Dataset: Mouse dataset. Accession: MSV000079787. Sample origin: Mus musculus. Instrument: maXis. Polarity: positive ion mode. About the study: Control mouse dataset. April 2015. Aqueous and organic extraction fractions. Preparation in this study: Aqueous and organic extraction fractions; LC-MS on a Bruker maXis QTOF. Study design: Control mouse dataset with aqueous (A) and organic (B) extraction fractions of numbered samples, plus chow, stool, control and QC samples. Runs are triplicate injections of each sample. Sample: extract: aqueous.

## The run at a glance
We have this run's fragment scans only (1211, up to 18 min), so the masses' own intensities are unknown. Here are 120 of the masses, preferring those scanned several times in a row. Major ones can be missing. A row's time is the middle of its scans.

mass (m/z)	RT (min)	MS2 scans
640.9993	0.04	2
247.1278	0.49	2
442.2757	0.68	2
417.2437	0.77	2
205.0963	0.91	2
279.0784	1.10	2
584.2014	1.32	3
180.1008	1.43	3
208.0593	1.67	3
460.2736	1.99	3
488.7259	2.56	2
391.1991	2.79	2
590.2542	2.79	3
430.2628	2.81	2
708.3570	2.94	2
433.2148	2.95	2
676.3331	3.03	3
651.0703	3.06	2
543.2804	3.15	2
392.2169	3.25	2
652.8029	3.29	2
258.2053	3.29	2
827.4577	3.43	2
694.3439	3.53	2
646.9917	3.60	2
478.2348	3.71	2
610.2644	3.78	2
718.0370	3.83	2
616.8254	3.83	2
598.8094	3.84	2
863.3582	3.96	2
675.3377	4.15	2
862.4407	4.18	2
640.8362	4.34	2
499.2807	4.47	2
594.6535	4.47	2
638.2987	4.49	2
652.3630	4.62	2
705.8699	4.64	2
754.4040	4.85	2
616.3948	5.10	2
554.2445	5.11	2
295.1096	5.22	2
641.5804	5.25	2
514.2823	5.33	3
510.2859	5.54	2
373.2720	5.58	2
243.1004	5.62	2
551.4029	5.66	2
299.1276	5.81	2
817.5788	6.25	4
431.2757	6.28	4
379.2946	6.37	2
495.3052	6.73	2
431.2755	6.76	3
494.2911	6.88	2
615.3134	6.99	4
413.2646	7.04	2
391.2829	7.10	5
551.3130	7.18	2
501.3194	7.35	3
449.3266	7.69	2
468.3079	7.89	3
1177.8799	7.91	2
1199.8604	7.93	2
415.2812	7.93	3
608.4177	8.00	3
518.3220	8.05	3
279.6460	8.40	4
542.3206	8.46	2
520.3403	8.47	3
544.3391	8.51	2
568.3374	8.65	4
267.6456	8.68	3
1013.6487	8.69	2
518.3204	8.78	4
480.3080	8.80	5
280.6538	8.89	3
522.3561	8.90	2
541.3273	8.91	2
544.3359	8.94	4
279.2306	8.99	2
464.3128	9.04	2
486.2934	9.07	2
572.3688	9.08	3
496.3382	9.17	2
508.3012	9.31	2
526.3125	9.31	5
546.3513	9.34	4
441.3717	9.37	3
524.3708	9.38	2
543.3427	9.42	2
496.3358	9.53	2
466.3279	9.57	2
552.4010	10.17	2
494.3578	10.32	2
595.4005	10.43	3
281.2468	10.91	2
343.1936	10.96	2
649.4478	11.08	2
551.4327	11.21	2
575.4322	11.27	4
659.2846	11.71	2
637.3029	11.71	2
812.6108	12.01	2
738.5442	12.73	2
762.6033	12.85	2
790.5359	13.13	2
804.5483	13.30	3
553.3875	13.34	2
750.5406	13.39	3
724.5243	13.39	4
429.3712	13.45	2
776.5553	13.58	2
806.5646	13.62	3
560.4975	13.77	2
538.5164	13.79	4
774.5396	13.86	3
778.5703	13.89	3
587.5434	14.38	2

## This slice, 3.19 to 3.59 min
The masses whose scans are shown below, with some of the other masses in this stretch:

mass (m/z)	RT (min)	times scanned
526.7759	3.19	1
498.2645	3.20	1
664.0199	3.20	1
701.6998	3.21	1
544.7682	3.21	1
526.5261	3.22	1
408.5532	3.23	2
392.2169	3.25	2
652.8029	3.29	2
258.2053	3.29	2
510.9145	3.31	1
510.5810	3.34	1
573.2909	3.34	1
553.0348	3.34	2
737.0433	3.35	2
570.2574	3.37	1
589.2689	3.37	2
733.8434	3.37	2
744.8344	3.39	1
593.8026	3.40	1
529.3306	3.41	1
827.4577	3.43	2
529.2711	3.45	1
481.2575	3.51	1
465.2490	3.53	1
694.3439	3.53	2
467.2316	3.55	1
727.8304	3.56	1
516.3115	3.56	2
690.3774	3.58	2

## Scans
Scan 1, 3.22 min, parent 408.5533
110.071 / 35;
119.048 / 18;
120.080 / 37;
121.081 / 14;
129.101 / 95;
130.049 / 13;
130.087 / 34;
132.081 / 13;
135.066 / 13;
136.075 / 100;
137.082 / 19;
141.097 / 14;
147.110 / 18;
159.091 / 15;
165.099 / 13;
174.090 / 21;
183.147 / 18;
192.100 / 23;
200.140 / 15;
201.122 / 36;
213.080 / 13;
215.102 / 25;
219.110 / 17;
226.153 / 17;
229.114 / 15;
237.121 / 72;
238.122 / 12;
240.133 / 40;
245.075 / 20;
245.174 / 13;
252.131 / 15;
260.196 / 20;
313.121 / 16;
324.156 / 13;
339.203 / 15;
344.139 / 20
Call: By mass alone: 159.091 C10H11N2+, 132.081 C9H10N+, 130.087 C6H12NO2+, 120.080 C8H10N+.

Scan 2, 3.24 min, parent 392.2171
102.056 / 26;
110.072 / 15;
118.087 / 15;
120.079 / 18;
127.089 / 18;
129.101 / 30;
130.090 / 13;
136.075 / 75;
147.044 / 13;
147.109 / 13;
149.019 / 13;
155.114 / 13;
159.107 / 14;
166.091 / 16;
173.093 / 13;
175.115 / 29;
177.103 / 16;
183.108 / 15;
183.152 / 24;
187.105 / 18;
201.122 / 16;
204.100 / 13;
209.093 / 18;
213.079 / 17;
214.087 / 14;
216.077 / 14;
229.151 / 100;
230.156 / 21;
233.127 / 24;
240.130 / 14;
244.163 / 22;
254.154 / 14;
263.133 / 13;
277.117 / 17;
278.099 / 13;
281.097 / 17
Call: Best ion formula, uncertain: C20H30N3O5+.
Peaks: 118.087: C5H12NO2+ | 136.075: C8H10NO+ | 147.044: C9H7O2+ | 149.019: C3H5N2O5+ | 173.093: C10H11N3+• | 177.103: C10H13N2O+ | 201.122: C9H17N2O3+ (loss of C11H13NO2) | 204.100: C12H14NO2+ (loss of C8H16N2O3) | 209.093: C13H11N3+• | 213.079: C13H11NO2+• | 216.077: C11H10N3O2+ (loss of C9H20O3) | 233.127: C13H17N2O2+ (loss of C7H13NO3) | 244.163: C11H22N3O3+ (loss of C9H8O2) | 254.154: C17H20NO+ (loss of C3H10N2O4) | 277.117: C14H17N2O4+ (loss of C6H13NO)
Possible structures for C20H29N3O5 [M+H]+ (probability): Tyr-Pro-Ile, CCC(C)C(NC(=O)C1CCCN1C(=O)C(N)Cc1ccc(O)cc1)C(=O)O 0.21 | Tyr-Pro-Leu, CC(C)CC(NC(=O)C1CCCN1C(=O)C(N)Cc1ccc(O)cc1)C(=O)O 0.07 | none of these 0.72

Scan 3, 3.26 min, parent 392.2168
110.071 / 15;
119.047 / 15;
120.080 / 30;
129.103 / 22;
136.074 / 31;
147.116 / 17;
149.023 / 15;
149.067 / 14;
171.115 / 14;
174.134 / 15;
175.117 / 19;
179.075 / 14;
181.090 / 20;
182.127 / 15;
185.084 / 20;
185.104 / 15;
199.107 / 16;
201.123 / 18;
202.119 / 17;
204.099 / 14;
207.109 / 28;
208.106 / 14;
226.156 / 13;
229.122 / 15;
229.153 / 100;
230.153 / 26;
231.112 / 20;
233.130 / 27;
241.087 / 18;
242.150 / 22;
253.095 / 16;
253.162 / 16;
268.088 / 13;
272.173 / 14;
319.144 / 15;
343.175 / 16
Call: C20H30N3O5+; most likely C20H29N3O5 as [M+H]+. No structure assigned. A better scan would help confirm this.
Peaks: 110.071: C5H8N3+ | 119.047: C6H5N3+• | 120.080: C8H10N+ | 147.116: C11H15+ | 149.023: C8H5O3+ | 182.127: C9H16N3O+ | 185.084: C12H11NO+• | 199.107: C9H15N2O3+ (loss of C11H15NO2) | 201.123: C9H17N2O3+ (loss of C11H13NO2) | 208.106: C10H14N3O2+ (loss of C10H16O3) | 229.122: C15H17O2+ (loss of C5H13N3O3) | 229.153: C11H21N2O3+ (loss of C9H9NO2) | 230.153: C15H20NO+ (loss of C5H10N2O4) | 231.112: C13H15N2O2+ (loss of C7H15NO3) | 233.130: C18H17+ | 253.095: C12H15NO5+•
Possible structures for C20H29N3O5 [M+H]+ (probability): Tyr-Pro-Ile, CCC(C)C(NC(=O)C1CCCN1C(=O)C(N)Cc1ccc(O)cc1)C(=O)O 0.28 | Tyr-Pro-Leu, CC(C)CC(NC(=O)C1CCCN1C(=O)C(N)Cc1ccc(O)cc1)C(=O)O 0.11 | none of these 0.61

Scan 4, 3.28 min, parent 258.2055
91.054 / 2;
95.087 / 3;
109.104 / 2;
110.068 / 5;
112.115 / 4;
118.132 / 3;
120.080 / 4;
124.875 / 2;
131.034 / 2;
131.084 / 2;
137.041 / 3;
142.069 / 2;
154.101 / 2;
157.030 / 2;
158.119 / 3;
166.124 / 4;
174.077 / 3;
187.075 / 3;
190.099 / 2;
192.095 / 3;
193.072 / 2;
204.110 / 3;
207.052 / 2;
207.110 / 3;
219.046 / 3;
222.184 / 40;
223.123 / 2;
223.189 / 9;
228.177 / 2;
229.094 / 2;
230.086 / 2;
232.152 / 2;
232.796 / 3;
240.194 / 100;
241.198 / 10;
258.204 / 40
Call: C14H28NO3+; most likely C14H27NO3 as [M+H]+. No structure assigned.
Peaks: 120.080: C8H10N+ | 222.184: C14H24NO+ (loss of 2 H2O) | 240.194: C14H26NO2+ (loss of H2O) | 258.204: precursor
Possible structures for C14H27NO3 [M+H]+ (probability): CC1NC(CCCCCCCC(=O)O)CCC1O 0.12 | none of these 0.88

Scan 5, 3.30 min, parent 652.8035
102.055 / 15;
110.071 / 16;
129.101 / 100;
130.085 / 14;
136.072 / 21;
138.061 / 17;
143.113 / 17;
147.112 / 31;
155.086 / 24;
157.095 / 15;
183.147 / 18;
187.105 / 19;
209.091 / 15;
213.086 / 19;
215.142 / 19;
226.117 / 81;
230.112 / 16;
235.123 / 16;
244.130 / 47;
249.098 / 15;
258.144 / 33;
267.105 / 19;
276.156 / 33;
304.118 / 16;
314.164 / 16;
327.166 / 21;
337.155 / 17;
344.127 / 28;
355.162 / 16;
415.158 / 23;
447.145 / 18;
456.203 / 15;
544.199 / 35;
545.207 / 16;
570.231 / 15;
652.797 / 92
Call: By mass alone: 155.086 C12H11+, 147.112 C6H15N2O2+, 102.055 C4H8NO2+.

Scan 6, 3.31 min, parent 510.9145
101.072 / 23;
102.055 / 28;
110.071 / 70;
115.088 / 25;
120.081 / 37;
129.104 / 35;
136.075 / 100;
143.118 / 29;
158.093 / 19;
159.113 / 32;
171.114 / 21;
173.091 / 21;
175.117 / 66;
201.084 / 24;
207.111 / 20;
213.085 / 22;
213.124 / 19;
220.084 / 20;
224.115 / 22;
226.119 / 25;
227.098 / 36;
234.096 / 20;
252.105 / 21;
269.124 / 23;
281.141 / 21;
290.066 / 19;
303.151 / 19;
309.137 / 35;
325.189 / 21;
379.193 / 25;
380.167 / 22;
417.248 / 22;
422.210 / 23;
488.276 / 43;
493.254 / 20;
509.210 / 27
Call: By mass alone: 120.081 C8H10N+, 102.055 C4H8NO2+.

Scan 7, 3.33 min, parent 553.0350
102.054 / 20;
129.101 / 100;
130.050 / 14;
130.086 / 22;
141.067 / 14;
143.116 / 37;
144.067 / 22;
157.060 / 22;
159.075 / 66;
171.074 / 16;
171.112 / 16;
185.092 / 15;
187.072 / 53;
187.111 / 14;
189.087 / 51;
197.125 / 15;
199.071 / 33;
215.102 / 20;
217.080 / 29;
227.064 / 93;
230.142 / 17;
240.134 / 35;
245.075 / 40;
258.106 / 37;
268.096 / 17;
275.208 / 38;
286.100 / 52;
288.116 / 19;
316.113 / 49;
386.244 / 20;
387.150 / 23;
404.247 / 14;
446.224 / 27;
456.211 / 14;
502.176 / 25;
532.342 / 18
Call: By mass alone: 159.075 C6H11N2O3+, 157.060 C6H9N2O3+, 130.086 C6H12NO2+, 130.050 C5H8NO3+, 102.054 C4H8NO2+.

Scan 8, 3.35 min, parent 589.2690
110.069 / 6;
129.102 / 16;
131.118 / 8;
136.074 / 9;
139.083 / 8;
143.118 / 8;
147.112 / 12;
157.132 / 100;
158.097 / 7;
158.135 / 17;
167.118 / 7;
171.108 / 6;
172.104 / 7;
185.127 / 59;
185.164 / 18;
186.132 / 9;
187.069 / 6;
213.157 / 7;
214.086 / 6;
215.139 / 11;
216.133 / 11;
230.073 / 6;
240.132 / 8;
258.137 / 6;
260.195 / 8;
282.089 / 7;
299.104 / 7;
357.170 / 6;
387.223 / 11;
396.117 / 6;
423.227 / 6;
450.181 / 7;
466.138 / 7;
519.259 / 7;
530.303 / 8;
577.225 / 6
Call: By mass alone: 167.118 C9H15N2O+, 158.097 C11H12N+, 147.112 C6H15N2O2+, 143.118 C7H15N2O+.

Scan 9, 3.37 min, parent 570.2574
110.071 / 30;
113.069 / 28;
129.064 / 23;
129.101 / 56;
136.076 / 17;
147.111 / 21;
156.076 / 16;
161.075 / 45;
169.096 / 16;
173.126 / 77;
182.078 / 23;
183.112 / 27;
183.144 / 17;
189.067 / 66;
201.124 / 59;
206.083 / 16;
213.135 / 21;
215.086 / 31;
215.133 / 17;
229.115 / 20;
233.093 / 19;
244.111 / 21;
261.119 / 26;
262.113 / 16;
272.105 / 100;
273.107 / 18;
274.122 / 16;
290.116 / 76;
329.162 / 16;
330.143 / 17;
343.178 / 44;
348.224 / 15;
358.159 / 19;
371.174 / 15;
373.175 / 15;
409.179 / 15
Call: By mass alone: 136.076 C8H10NO+.

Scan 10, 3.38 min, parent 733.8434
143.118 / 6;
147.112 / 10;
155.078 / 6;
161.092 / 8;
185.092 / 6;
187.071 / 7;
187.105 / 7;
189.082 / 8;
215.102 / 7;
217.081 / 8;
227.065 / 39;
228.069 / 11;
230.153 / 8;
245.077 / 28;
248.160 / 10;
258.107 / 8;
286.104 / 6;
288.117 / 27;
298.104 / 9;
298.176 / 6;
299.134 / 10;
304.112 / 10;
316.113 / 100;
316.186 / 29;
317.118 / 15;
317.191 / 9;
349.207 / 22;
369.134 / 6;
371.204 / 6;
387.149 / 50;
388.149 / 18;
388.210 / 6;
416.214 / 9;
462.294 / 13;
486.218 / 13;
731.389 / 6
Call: By mass alone: 147.112 C6H15N2O2+, 143.118 C7H15N2O+.

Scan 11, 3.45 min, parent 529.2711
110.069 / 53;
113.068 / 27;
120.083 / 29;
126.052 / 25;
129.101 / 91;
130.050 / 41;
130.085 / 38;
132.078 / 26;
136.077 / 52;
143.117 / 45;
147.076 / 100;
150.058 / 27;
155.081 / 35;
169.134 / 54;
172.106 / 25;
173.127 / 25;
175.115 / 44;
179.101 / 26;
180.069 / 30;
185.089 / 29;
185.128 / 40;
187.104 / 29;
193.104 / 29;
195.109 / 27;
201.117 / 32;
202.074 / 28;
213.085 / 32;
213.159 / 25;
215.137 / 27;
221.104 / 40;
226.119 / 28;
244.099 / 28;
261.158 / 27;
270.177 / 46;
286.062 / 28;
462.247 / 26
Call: By mass alone: 169.134 C9H17N2O+, 130.050 C5H8NO3+.

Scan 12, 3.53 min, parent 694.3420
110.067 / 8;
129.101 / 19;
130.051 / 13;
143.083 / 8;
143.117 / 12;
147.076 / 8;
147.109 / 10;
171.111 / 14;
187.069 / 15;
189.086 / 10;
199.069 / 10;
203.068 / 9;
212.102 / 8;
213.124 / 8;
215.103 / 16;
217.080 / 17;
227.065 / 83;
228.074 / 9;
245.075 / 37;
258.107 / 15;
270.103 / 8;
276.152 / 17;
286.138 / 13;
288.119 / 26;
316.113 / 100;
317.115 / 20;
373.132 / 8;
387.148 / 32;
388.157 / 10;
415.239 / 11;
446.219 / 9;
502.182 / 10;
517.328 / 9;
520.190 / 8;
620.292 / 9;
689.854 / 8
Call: Formula C38H44FN9OS ([M+H]+), rings plus double bonds: 21. No structure assigned.
Peaks: 143.117: C7H15N2O+ | 187.069: C8H12FN2S+ | 189.086: C8H14FN2S+ | 199.069: C9H12FN2S+ | 203.068: C8H7N6O+ | 520.190: C29H26N7OS+ (loss of C9H19FN2)

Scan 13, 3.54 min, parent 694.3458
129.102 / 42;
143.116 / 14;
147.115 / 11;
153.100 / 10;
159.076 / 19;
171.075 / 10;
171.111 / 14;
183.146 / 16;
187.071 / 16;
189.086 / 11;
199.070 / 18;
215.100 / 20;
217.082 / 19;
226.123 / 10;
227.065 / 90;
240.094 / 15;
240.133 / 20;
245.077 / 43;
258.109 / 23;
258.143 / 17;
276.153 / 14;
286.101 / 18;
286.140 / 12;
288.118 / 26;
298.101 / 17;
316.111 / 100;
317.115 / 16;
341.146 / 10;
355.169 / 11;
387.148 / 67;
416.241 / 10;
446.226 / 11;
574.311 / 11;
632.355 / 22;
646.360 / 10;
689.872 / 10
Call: By mass alone: 159.076 C6H11N2O3+.

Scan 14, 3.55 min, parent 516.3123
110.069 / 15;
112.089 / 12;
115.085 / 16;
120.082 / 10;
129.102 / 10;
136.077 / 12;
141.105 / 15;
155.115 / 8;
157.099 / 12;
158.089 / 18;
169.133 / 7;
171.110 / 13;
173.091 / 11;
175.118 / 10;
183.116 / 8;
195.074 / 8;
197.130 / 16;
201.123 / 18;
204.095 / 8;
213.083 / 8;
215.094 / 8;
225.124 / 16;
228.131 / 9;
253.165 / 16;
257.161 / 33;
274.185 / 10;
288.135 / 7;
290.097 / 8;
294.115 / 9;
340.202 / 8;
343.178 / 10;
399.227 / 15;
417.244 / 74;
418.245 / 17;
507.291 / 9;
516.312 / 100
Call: C22H42N7O7+; most likely C22H41N7O7 as [M+H]+. No structure assigned. A better scan would help confirm this.
Peaks: 115.085: C5H11N2O+ | 169.133: C9H17N2O+ | 173.091: C7H13N2O3+ | 175.118: C6H15N4O2+ | 183.116: C14H15+ | 201.123: C9H17N2O3+ | 213.083: C4H13N4O6+ | 215.094: C13H13NO2+• | 225.124: C11H17N2O3+ | 228.131: C5H18N5O5+ | 257.161: C11H21N4O3+ | 274.185: C11H24N5O3+ | 290.097: C10H16N3O7+ | 294.115: C7H16N7O6+ | 340.202: C20H26N3O2+ | 399.227: C21H29N5O3+• | 417.244: C17H33N6O6+ (loss of C5H9NO) | 516.312: precursor

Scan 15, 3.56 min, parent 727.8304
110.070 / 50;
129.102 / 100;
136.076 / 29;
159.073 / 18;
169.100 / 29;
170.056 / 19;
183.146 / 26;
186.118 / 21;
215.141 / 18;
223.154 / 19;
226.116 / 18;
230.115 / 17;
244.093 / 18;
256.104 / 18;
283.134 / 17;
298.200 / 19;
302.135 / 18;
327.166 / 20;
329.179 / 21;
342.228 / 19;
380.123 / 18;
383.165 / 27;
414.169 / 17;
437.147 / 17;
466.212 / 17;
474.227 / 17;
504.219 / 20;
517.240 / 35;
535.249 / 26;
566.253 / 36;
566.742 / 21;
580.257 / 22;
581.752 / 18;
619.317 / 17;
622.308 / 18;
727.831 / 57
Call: By mass alone: 169.100 C13H13+, 136.076 C8H10NO+.

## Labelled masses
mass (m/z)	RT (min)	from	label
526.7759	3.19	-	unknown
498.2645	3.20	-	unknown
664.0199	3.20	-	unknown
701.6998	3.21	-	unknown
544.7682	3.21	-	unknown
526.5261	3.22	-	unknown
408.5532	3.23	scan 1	unknown
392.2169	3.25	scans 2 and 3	probably C20H29N3O5 [M+H]+
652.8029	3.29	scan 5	unknown
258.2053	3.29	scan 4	probably C14H27NO3 [M+H]+
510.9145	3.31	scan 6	unknown
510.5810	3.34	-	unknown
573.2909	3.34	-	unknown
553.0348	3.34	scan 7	unknown
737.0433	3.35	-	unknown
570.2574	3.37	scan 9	unknown
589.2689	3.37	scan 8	unknown
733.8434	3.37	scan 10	unknown
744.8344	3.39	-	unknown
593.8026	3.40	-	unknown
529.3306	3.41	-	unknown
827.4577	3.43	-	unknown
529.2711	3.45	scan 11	unknown
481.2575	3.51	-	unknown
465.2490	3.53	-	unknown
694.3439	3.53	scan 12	probably C38H44FN9OS [M+H]+
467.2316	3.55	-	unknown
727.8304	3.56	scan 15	unknown
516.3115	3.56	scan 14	probably C22H41N7O7 [M+H]+
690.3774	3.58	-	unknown